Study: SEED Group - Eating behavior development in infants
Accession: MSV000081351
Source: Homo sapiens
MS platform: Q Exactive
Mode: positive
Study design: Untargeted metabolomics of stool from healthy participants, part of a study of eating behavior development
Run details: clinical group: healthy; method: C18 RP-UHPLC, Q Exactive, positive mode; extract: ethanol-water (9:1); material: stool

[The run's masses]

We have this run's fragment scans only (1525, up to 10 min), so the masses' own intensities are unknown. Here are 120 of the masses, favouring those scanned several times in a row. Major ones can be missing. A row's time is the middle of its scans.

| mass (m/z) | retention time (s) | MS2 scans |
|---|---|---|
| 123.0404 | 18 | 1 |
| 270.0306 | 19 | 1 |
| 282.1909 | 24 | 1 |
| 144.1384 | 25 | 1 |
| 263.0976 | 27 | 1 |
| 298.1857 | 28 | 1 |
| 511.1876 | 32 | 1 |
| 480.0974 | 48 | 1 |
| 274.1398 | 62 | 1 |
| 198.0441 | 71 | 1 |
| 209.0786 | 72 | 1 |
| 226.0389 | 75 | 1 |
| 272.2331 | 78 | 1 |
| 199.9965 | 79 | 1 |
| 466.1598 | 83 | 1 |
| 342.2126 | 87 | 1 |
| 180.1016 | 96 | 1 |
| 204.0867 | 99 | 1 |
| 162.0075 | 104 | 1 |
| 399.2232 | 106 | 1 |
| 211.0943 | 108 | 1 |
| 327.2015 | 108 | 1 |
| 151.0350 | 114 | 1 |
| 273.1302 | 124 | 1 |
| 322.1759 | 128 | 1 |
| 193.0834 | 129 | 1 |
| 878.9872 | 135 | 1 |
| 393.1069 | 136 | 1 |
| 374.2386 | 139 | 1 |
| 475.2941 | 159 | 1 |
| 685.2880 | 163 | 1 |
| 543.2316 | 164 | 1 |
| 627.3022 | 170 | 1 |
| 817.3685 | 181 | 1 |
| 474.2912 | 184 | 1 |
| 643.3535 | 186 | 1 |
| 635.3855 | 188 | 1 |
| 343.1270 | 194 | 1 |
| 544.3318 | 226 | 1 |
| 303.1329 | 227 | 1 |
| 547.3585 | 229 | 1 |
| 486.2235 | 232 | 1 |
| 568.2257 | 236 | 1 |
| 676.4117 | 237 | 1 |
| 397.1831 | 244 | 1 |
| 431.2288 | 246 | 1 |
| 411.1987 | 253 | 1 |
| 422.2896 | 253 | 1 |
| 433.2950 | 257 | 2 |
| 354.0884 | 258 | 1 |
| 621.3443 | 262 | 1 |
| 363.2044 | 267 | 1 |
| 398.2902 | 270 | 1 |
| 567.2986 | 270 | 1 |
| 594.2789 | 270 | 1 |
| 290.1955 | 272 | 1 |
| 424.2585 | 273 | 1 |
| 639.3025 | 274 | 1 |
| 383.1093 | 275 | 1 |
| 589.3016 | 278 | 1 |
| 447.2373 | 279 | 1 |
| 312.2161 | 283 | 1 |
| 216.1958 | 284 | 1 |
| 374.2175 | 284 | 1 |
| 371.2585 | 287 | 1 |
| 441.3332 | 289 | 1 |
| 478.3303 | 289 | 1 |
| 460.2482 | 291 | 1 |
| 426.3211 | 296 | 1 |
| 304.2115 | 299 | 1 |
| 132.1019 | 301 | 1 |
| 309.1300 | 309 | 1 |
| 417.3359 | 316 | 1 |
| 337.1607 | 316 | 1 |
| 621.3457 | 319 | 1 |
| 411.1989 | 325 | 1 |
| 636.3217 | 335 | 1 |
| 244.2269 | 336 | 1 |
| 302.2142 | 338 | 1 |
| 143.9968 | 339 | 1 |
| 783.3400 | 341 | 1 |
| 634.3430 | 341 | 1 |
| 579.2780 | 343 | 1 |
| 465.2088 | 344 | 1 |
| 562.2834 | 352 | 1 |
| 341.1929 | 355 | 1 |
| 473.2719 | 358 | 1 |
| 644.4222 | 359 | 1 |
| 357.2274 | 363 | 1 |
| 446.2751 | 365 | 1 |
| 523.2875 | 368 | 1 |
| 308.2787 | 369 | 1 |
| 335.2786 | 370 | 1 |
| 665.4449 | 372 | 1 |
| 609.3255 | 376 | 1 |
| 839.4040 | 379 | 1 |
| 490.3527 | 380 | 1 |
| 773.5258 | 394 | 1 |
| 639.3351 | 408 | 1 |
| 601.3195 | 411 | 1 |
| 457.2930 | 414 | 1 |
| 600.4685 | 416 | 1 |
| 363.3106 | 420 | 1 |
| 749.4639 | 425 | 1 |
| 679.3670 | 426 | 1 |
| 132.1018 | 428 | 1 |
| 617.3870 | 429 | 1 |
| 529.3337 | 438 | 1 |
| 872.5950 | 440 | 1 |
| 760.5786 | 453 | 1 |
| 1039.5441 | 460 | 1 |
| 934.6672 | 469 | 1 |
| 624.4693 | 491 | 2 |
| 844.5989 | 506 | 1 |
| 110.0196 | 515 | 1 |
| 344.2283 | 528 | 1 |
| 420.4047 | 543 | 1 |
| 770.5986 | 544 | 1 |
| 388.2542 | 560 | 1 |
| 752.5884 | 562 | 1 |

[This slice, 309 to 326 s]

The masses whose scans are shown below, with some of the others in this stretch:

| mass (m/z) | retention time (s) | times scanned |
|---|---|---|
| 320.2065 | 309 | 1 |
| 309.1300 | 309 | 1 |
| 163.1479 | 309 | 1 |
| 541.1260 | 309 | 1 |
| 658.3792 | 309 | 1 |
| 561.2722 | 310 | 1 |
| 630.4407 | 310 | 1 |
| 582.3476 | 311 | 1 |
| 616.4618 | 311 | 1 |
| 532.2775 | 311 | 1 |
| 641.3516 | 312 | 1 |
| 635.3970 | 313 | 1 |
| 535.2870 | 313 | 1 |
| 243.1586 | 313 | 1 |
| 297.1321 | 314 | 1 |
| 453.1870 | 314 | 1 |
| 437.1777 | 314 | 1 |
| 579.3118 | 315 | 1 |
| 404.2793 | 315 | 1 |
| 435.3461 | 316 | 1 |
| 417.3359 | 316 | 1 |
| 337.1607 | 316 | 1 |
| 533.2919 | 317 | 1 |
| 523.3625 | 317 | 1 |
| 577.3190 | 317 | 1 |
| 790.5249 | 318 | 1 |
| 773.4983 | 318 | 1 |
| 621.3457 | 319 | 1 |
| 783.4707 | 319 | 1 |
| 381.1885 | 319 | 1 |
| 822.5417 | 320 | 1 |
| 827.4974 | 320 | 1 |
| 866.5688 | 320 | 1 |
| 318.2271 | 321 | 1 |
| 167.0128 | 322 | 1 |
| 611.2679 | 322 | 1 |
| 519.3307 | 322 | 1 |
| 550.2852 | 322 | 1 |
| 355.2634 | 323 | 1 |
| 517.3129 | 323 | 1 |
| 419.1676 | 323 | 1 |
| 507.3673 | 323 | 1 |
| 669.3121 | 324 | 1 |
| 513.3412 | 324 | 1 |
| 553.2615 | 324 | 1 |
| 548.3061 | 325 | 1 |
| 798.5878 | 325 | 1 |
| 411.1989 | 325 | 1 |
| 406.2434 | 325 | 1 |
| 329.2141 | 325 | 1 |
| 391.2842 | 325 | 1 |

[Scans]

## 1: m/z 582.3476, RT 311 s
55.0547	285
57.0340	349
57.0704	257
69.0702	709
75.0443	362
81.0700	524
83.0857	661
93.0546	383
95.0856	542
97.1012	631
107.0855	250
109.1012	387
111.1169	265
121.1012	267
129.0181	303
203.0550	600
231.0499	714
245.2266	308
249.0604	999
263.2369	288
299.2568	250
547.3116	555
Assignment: Precursor loses H2O + NH3 to 547.3116. By mass alone: 111.1169 C8H15+, 109.1012 C8H13+, 107.0855 C8H11+, 97.1012 C7H13+, 95.0856 C7H11+, 93.0546 C3H9O3+, 83.0857 C6H11+, 81.0700 C6H9+, 75.0443 C3H7O2+, 69.0702 C5H9+, 57.0704 C4H9+, 57.0340 C3H5O+, 55.0547 C4H7+.

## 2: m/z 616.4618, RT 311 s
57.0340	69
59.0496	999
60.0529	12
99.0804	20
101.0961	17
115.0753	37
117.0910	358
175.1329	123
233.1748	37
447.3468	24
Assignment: Likely PPG (10), CC(O)COC(C)COC(C)COC(C)COC(C)COC(C)COC(C)COC(C)COC(C)COC(C)CO (C30H62O11, [M+NH4]+). Class: Organooxygen compounds.
Possible structures for C30H62O11 [M+NH4]+ (probability):
PPG (10), CC(O)COC(C)COC(C)COC(C)COC(C)COC(C)COC(C)COC(C)COC(C)COC(C)CO (81%)
CC(O)COC(C)COC(C)COC(C)COC(C)COCC(C)OCC(C)OCC(C)OCC(C)OCC(C)O (6%)
not listed (13%)
Peak assignments:
57.0340: C3H5O+
59.0496: C3H7O+
117.0910: C6H13O2+
175.1329: C9H19O3+

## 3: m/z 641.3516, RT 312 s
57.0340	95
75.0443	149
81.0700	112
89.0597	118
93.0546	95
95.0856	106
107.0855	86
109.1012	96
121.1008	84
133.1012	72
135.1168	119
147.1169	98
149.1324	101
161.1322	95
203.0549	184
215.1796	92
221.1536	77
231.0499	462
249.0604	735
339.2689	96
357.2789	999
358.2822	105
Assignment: Ion formula probably C33H53O12+.
Peak assignments:
57.0340: C3H5O+
75.0443: C3H7O2+
81.0700: C6H9+
89.0597: C4H9O2+
93.0546: C3H9O3+
95.0856: C7H11+
107.0855: C8H11+
109.1012: C8H13+
135.1168: C10H15+
147.1169: C11H15+
149.1324: C11H17+
161.1322: C12H17+
203.0549: C8H11O6+
215.1796: C16H23+
221.1536: C14H21O2+
231.0499: C9H11O7+
249.0604: C9H13O8+
339.2689: C24H35O+
357.2789: C24H37O2+

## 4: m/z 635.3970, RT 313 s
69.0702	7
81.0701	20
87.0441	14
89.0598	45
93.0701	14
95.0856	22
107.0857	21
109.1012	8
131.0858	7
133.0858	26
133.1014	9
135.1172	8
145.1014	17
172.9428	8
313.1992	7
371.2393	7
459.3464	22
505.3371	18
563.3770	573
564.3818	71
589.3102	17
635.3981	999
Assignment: Tentatively CCCCCCCC(=O)OCCOCCOCCOCCOCCOCCOCCOCCOCCOCCOCC (C30H60O12, [M+Na]+). Another ion of the same compound would help confirm this.
Peak assignments:
89.0598: C4H9O2+
635.3981: C30H60NaO12+ precursor

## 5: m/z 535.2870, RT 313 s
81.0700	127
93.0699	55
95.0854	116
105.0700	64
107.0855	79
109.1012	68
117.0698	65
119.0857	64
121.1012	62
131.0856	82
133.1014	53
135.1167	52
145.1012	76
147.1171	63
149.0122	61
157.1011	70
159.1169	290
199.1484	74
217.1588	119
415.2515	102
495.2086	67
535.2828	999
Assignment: By mass alone: 159.1169 C12H15+, 157.1011 C12H13+, 147.1171 C11H15+, 145.1012 C11H13+, 135.1167 C10H15+, 131.0856 C10H11+, 119.0857 C9H11+, 117.0698 C9H9+, 109.1012 C8H13+, 107.0855 C8H11+, 105.0700 C8H9+, 95.0854 C7H11+, 93.0699 C7H9+, 81.0700 C6H9+.

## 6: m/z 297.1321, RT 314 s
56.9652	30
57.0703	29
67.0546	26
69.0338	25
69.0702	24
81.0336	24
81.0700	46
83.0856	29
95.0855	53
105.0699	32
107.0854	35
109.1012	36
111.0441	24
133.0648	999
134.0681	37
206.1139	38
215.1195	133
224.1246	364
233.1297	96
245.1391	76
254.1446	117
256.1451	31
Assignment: Ion formula probably C15H21O6+. A better scan would help confirm this.
Peak assignments:
81.0700: C6H9+
95.0855: C7H11+
133.0648: C9H9O+

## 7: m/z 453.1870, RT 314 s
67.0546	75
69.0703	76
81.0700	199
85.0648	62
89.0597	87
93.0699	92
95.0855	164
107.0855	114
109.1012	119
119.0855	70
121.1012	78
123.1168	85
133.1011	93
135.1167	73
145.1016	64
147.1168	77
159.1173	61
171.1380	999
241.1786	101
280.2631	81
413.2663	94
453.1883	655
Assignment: Ion formula probably C24H30NaO7+. Another ion of the same compound would help confirm this.
Peak assignments:
67.0546: C5H7+
69.0703: C5H9+
81.0700: C6H9+
85.0648: C5H9O+
93.0699: C7H9+
95.0855: C7H11+
107.0855: C8H11+
109.1012: C8H13+
119.0855: C9H11+
123.1168: C9H15+
135.1167: C10H15+
145.1016: C11H13+
147.1168: C11H15+
159.1173: C12H15+
171.1380: C10H19O2+
453.1883: C24H30NaO7+ precursor

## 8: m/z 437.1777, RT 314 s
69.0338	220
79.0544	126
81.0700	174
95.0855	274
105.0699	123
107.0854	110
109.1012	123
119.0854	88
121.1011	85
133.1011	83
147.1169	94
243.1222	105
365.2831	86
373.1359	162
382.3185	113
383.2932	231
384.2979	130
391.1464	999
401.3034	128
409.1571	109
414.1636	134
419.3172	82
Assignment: By mass alone: 147.1169 C11H15+, 119.0854 C9H11+, 109.1012 C8H13+, 107.0854 C8H11+, 105.0699 C8H9+, 95.0855 C7H11+, 81.0700 C6H9+, 79.0544 C6H7+, 69.0338 C4H5O+.

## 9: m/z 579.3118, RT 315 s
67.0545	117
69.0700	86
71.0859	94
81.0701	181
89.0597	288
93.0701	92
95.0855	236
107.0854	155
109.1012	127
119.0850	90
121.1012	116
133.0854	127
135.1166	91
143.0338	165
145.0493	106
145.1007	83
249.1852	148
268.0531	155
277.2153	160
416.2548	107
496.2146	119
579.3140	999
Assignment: Ion formula probably C26H47N2O12+. Another ion of the same compound would help confirm this.
Peak assignments:
67.0545: C5H7+
69.0700: C5H9+
71.0859: C5H11+
81.0701: C6H9+
89.0597: C4H9O2+
93.0701: C7H9+
95.0855: C7H11+
107.0854: C8H11+
109.1012: C8H13+
119.0850: C9H11+
135.1166: C10H15+
143.0338: C6H7O4+
145.0493: C6H9O4+
145.1007: C11H13+
249.1852: C16H25O2+
277.2153: C18H29O2+
416.2548: C25H36O5+•
579.3140: C26H47N2O12+ precursor

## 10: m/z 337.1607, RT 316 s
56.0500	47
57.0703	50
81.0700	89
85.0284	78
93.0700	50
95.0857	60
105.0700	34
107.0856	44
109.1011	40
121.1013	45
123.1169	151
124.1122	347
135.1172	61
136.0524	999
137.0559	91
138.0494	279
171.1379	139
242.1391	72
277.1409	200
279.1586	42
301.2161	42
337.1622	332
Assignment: Ion formula probably C16H26NaO6+. A better scan would help confirm this.
Possible structures for C16H26O6 [M+Na]+ (probability):
CC(=O)OCC(C)C1CC(OC(C)=O)C(C)C1COC(C)=O (13%)
CC(=O)OCC1(C)CCCC(OC(C)=O)C1(C)COC(C)=O (6%)
CC(=O)OC1CC(C)(C(C)C)CC(OC(C)=O)C1OC(C)=O (4%)
CC(=O)OCC(OC(C)=O)C(C)(C)C(C=C(C)C)OC(C)=O (4%)
not listed (73%)
Peak assignments:
57.0703: C4H9+
81.0700: C6H9+
85.0284: C4H5O2+
93.0700: C7H9+
95.0857: C7H11+
107.0856: C8H11+
109.1011: C8H13+
123.1169: C9H15+
135.1172: C10H15+
136.0524: C8H8O2+•
171.1379: C10H19O2+
277.1409: C14H22NaO4+
279.1586: C16H23O4+
337.1622: C16H26NaO6+ precursor

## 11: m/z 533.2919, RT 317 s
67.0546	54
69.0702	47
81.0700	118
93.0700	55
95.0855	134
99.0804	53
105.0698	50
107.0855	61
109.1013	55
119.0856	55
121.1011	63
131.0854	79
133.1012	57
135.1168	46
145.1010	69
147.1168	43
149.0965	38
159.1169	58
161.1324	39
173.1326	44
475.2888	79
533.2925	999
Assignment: Ion C24H46NaO11+, likely [M+Na]+ of C24H46O11; structure open. A better scan would help confirm this.
Possible structures for C24H46O11 [M+Na]+ (probability):
CCCCCCCC(=O)OCCOCCOCCOCCOCCOCCOCCOCC(=O)O (36%)
CCCCC(CC)C(=O)OCCOCCOCCOCCOCCOCCOCCOCC(=O)O (9%)
not listed (55%)
Peak assignments:
67.0546: C5H7+
69.0702: C5H9+
81.0700: C6H9+
93.0700: C7H9+
95.0855: C7H11+
99.0804: C6H11O+
105.0698: C8H9+
107.0855: C8H11+
109.1013: C8H13+
119.0856: C9H11+
131.0854: C10H11+
135.1168: C10H15+
145.1010: C11H13+
147.1168: C11H15+
149.0965: C10H13O+
159.1169: C12H15+
161.1324: C12H17+
173.1326: C13H17+
533.2925: C24H46NaO11+ precursor

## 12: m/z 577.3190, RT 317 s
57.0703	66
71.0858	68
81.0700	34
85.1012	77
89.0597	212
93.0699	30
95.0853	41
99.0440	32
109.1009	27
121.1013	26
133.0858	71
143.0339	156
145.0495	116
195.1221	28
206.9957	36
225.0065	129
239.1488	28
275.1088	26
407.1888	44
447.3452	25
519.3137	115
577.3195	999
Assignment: Ion formula probably C26H50NaO12+.
Possible structures for C26H50O12 [M+Na]+ (probability):
CCCCCCCC(=O)OCCOCCOCCOCCOCCOCCOCCOCCOCC(=O)O (33%)
CCCCC(CC)C(=O)OCCOCCOCCOCCOCCOCCOCCOCCOCC(=O)O (19%)
not listed (48%)
Peak assignments:
57.0703: C4H9+
71.0858: C5H11+
81.0700: C6H9+
85.1012: C6H13+
89.0597: C4H9O2+
93.0699: C7H9+
95.0853: C7H11+
99.0440: C5H7O2+
109.1009: C8H13+
143.0339: C6H7O4+
145.0495: C6H9O4+
195.1221: C8H19O5+
239.1488: C10H23O6+
407.1888: C16H32NaO10+
519.3137: C24H48NaO10+
577.3195: C26H50NaO12+ precursor

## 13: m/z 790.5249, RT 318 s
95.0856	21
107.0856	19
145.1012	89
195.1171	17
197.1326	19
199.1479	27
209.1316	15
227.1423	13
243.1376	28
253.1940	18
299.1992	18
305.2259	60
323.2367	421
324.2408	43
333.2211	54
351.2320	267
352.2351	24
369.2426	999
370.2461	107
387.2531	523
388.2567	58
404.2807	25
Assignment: Ion formula probably C48H72NO8+. Another ion of the same compound would help confirm this.
Peak assignments:
145.1012: C11H13+
305.2259: C23H29+
323.2367: C23H31O+
333.2211: C24H29O+
351.2320: C24H31O2+
369.2426: C24H33O3+
387.2531: C24H35O4+

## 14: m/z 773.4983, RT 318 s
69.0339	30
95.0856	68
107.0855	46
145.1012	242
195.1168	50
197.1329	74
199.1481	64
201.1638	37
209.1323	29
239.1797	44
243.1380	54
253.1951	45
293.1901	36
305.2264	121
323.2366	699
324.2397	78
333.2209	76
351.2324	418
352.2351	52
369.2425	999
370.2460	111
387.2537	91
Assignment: Ion formula probably C48H69O8+.
Peak assignments:
95.0856: C7H11+
107.0855: C8H11+
145.1012: C11H13+
195.1168: C15H15+
197.1329: C15H17+
199.1481: C15H19+
239.1797: C18H23+
243.1380: C16H19O2+
253.1951: C19H25+
305.2264: C23H29+
323.2366: C23H31O+
333.2209: C24H29O+
351.2324: C24H31O2+
369.2425: C24H33O3+
387.2537: C24H35O4+

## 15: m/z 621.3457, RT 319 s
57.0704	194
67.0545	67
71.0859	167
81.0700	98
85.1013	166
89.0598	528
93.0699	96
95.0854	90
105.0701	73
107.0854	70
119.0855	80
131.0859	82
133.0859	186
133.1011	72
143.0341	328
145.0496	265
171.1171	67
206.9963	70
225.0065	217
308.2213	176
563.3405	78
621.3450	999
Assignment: Ion C28H54NaO13+, likely [M+Na]+ of C28H54O13; structure open. Another ion of the same compound would help confirm this.
Peak assignments:
57.0704: C4H9+
67.0545: C5H7+
71.0859: C5H11+
81.0700: C6H9+
85.1013: C6H13+
89.0598: C4H9O2+
93.0699: C7H9+
95.0854: C7H11+
105.0701: C8H9+
107.0854: C8H11+
119.0855: C9H11+
131.0859: C10H11+
143.0341: C6H7O4+
145.0496: C6H9O4+
171.1171: C13H15+
621.3450: C28H54NaO13+ precursor

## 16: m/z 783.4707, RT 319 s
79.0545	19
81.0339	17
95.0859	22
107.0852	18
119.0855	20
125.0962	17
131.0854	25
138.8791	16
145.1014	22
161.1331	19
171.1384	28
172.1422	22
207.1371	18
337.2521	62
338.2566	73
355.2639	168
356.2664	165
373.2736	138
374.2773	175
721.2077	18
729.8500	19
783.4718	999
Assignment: Ion formula probably C36H72NaO16+. Another ion of the same compound would help confirm this.
Peak assignments:
79.0545: C6H7+
81.0339: C5H5O+
95.0859: C7H11+
107.0852: C8H11+
119.0855: C9H11+
125.0962: C8H13O+
131.0854: C10H11+
145.1014: C11H13+
161.1331: C12H17+
171.1384: C10H19O2+
207.1371: C13H19O2+
337.2521: C24H33O+
355.2639: C24H35O2+
373.2736: C24H37O3+
783.4718: C36H72NaO16+ precursor

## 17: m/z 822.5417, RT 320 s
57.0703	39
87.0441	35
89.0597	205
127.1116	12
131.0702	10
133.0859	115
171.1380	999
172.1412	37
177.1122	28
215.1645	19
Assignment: Likely CCCCCCCC(=O)OCCOCCOCCOCCOCCOCCOCCOCCOCCOCCOCCOCCOCCOCCOCCO (C38H76O17, [M+NH4]+).
Possible structures for C38H76O17 [M+NH4]+ (probability):
CCCCCCCC(=O)OCCOCCOCCOCCOCCOCCOCCOCCOCCOCCOCCOCCOCCOCCOCCO (73%)
CCCCC(CC)C(=O)OCCOCCOCCOCCOCCOCCOCCOCCOCCOCCOCCOCCOCCOCCOCCO (4%)
not listed (23%)
Peak assignments:
89.0597: C4H9O2+
171.1380: C10H19O2+

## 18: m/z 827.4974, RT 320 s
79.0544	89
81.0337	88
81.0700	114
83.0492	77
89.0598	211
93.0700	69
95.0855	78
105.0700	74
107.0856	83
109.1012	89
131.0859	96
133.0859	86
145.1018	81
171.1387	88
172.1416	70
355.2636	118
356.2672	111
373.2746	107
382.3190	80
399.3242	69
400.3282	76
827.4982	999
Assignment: Appears at about the same time as scan 17, and together they fit one molecule, C38H76O17, as [M+NH4]+ there and [M+Na]+ here. Tentatively CCCCCCCC(=O)OCCOCCOCCOCCOCCOCCOCCOCCOCCOCCOCCOCCOCCOCCOCCO (C38H76O17, [M+Na]+). Class: Fatty Acyls. Another ion of the same compound would help confirm this.
Peak assignments:
79.0544: C6H7+
81.0337: C5H5O+
81.0700: C6H9+
83.0492: C5H7O+
89.0598: C4H9O2+
93.0700: C7H9+
95.0855: C7H11+
105.0700: C8H9+
107.0856: C8H11+
109.1012: C8H13+
131.0859: C10H11+
145.1018: C11H13+
171.1387: C10H19O2+
355.2636: C24H35O2+
373.2746: C24H37O3+
827.4982: C38H76NaO17+ precursor

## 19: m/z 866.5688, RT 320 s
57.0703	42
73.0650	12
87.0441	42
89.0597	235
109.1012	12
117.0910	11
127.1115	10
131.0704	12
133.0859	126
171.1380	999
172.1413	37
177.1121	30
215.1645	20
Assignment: Likely CCCCCCCC(=O)OCCOCCOCCOCCOCCOCCOCCOCCOCCOCCOCCOCCOCCOCCOCCOCCO (C40H80O18, [M+NH4]+). Class: Fatty Acyls.
Possible structures for C40H80O18 [M+NH4]+ (probability):
CCCCCCCC(=O)OCCOCCOCCOCCOCCOCCOCCOCCOCCOCCOCCOCCOCCOCCOCCOCCO (73%)
not listed (27%)
Peak assignments:
57.0703: C4H9+
87.0441: C4H7O2+
89.0597: C4H9O2+
171.1380: C10H19O2+

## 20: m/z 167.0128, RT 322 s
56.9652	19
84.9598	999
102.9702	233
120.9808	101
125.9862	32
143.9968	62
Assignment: Reads as inorganic or metal-containing ion.

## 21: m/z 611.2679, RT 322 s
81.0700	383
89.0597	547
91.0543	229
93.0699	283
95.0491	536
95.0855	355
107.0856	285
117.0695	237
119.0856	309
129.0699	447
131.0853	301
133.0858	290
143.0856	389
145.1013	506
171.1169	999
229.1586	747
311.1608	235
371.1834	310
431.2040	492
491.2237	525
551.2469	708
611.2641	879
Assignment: Ion formula probably C28H44NaO13+.
Peak assignments:
81.0700: C6H9+
89.0597: C4H9O2+
91.0543: C7H7+
93.0699: C7H9+
95.0491: C6H7O+
95.0855: C7H11+
107.0856: C8H11+
117.0695: C9H9+
119.0856: C9H11+
129.0699: C10H9+
131.0853: C10H11+
143.0856: C11H11+
145.1013: C11H13+
171.1169: C13H15+
229.1586: C16H21O+
311.1608: C18H24NaO3+
371.1834: C20H28NaO5+
431.2040: C22H32NaO7+
491.2237: C24H36NaO9+
551.2469: C26H40NaO11+
611.2641: C28H44NaO13+ precursor

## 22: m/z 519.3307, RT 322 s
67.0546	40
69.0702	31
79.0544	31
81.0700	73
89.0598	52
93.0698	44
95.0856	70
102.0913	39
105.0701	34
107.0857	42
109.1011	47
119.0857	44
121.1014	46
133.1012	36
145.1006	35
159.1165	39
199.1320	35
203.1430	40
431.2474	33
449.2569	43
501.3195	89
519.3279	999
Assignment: Precursor loses H2O to 501.3195. By mass alone: 159.1165 C12H15+, 145.1006 C11H13+, 119.0857 C9H11+, 109.1011 C8H13+, 107.0857 C8H11+, 105.0701 C8H9+, 102.0913 C5H12NO+, 95.0856 C7H11+, 93.0698 C7H9+, 89.0598 C4H9O2+, 81.0700 C6H9+, 79.0544 C6H7+, 69.0702 C5H9+, 67.0546 C5H7+. Commonly read as 89.0598 (polyethylene glycol unit), though other structures fit.

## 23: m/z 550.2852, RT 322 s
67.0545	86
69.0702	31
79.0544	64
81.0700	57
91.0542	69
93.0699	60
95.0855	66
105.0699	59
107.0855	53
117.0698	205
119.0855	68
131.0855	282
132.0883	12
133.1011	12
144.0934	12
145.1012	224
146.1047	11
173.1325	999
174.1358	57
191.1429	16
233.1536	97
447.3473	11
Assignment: Ion C25H44NO12+, likely [M+NH4]+ of C25H40O12; structure open.
Peak assignments:
67.0545: C5H7+
79.0544: C6H7+
81.0700: C6H9+
91.0542: C7H7+
93.0699: C7H9+
95.0855: C7H11+
105.0699: C8H9+
107.0855: C8H11+
117.0698: C9H9+
119.0855: C9H11+
131.0855: C10H11+
145.1012: C11H13+
173.1325: C13H17+
233.1536: C15H21O2+

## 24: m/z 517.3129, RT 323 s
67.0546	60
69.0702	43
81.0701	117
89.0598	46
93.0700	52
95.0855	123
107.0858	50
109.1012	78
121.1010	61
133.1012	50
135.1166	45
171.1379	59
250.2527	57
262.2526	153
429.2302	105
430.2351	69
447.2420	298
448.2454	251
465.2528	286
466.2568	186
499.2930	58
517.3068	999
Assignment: By mass alone: 135.1166 C10H15+, 109.1012 C8H13+, 107.0858 C8H11+, 95.0855 C7H11+, 93.0700 C7H9+, 89.0598 C4H9O2+, 81.0701 C6H9+, 69.0702 C5H9+, 67.0546 C5H7+. Commonly read as 89.0598 (polyethylene glycol unit), though other structures fit.

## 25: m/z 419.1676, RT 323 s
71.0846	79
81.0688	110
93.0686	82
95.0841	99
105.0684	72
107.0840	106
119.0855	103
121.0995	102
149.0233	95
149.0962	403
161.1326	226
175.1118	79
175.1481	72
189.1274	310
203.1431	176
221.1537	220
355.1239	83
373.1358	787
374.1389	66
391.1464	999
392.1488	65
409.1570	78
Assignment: By mass alone: 161.1326 C12H17+, 149.0962 C10H13O+, 119.0855 C9H11+.

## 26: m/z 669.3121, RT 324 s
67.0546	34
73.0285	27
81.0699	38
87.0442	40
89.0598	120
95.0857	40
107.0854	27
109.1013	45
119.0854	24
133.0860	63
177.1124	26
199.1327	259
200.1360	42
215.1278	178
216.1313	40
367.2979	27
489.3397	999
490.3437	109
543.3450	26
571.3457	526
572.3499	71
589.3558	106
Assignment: Ion C28H54NaO14S+, likely [M+Na]+ of C28H54O14S; structure open. Another ion of the same compound would help confirm this.
Peak assignments:
89.0598: C4H9O2+
95.0857: C7H11+
109.1013: C8H13+
199.1327: C11H19O3+
215.1278: C11H19O4+
489.3397: C24H50NaO8+
571.3457: C28H52NaO10+
589.3558: C28H54NaO11+

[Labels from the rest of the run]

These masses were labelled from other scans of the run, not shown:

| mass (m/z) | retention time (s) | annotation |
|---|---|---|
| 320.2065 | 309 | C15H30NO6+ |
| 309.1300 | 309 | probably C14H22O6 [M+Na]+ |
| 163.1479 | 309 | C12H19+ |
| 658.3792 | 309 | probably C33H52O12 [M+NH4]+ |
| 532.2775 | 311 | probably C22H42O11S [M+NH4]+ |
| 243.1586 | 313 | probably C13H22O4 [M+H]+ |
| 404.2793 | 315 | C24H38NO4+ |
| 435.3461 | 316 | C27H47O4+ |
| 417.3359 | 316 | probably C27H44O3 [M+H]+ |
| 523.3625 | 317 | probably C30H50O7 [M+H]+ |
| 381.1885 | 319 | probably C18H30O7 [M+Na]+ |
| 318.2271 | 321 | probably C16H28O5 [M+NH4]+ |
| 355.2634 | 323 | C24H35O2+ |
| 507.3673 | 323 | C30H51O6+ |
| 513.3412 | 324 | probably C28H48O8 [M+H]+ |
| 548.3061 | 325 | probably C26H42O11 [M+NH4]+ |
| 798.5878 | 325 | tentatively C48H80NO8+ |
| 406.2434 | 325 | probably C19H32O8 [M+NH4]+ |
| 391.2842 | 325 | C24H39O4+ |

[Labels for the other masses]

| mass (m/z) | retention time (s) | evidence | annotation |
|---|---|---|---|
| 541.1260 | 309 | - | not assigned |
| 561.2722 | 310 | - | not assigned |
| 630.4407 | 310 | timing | probably [M+NH4]+ of the molecule that gives 635.3970 (C30H60O12), usually a lab contaminant |
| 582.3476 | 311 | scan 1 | not assigned |
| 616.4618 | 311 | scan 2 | likely PPG (10), C30H62O11 [M+NH4]+, usually a lab contaminant |
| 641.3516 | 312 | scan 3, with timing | probably [M+H]+ of the molecule that gives 658.3792 (C33H52O12) |
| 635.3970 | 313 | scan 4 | tentatively CCCCCCCC(=O)OCCOCCOCCOCCOCCOCCOCCOCCOCCOCCOCC, C30H60O12 [M+Na]+, usually a lab contaminant |
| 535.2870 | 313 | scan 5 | not assigned |
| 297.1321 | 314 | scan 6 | tentatively C15H21O6+ |
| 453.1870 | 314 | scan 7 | tentatively C24H30NaO7+ |
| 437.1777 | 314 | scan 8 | not assigned |
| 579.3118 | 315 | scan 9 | tentatively C26H47N2O12+ |
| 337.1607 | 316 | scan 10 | tentatively C16H26NaO6+ |
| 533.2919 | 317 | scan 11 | probably C24H46O11 [M+Na]+ |
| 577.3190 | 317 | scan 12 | tentatively C26H50NaO12+ |
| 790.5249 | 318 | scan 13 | tentatively C48H72NO8+ |
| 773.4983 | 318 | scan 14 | tentatively C48H69O8+ |
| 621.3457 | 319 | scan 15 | probably C28H54O13 [M+Na]+ |
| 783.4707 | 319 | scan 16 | tentatively C36H72NaO16+ |
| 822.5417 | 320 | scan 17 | likely CCCCCCCC(=O)OCCOCCOCCOCCOCCOCCOCCOCCOCCOCCOCCOCCOCCOCCOCCO, C38H76O17 [M+NH4]+, usually a lab contaminant |
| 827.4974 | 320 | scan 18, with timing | probably [M+Na]+ of the molecule that gives 822.5417 (C38H76O17), usually a lab contaminant |
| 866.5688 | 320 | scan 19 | likely CCCCCCCC(=O)OCCOCCOCCOCCOCCOCCOCCOCCOCCOCCOCCOCCOCCOCCOCCOCCO, C40H80O18 [M+NH4]+, usually a lab contaminant |
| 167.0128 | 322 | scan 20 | probably an inorganic or metal-containing ion |
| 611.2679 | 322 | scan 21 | tentatively C28H44NaO13+ |
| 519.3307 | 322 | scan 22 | not assigned |
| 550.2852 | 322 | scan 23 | probably C25H40O12 [M+NH4]+ |
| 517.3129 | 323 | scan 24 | not assigned |
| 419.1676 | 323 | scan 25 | not assigned |
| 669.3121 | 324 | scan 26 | probably C28H54O14S [M+Na]+ |
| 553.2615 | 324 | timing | probably [M+Na]+ of the molecule that gives 548.3061 (C26H42O11) |
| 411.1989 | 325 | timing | probably [M+Na]+ of the molecule that gives 406.2434 (C19H32O8) |
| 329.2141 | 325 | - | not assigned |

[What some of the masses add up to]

- At 309 s, 2 masses probably come from one molecule, C33H52O12: 658.3792 [M+NH4]+ and 641.3516 [M+H]+.
- At 313 s, 2 masses probably come from one molecule, tentatively CCCCCCCC(=O)OCCOCCOCCOCCOCCOCCOCCOCCOCCOCCOCC (C30H60O12), usually a lab contaminant: 635.3970 [M+Na]+ and 630.4407 [M+NH4]+.
- At 320 s, 2 masses probably come from one molecule, likely CCCCCCCC(=O)OCCOCCOCCOCCOCCOCCOCCOCCOCCOCCOCCOCCOCCOCCOCCO (C38H76O17), usually a lab contaminant: 822.5417 [M+NH4]+ and 827.4974 [M+Na]+.
- At 325 s, 2 masses probably come from one molecule, C26H42O11: 548.3061 [M+NH4]+ and 553.2615 [M+Na]+.
- At 325 s, 2 masses probably come from one molecule, C19H32O8: 406.2434 [M+NH4]+ and 411.1989 [M+Na]+.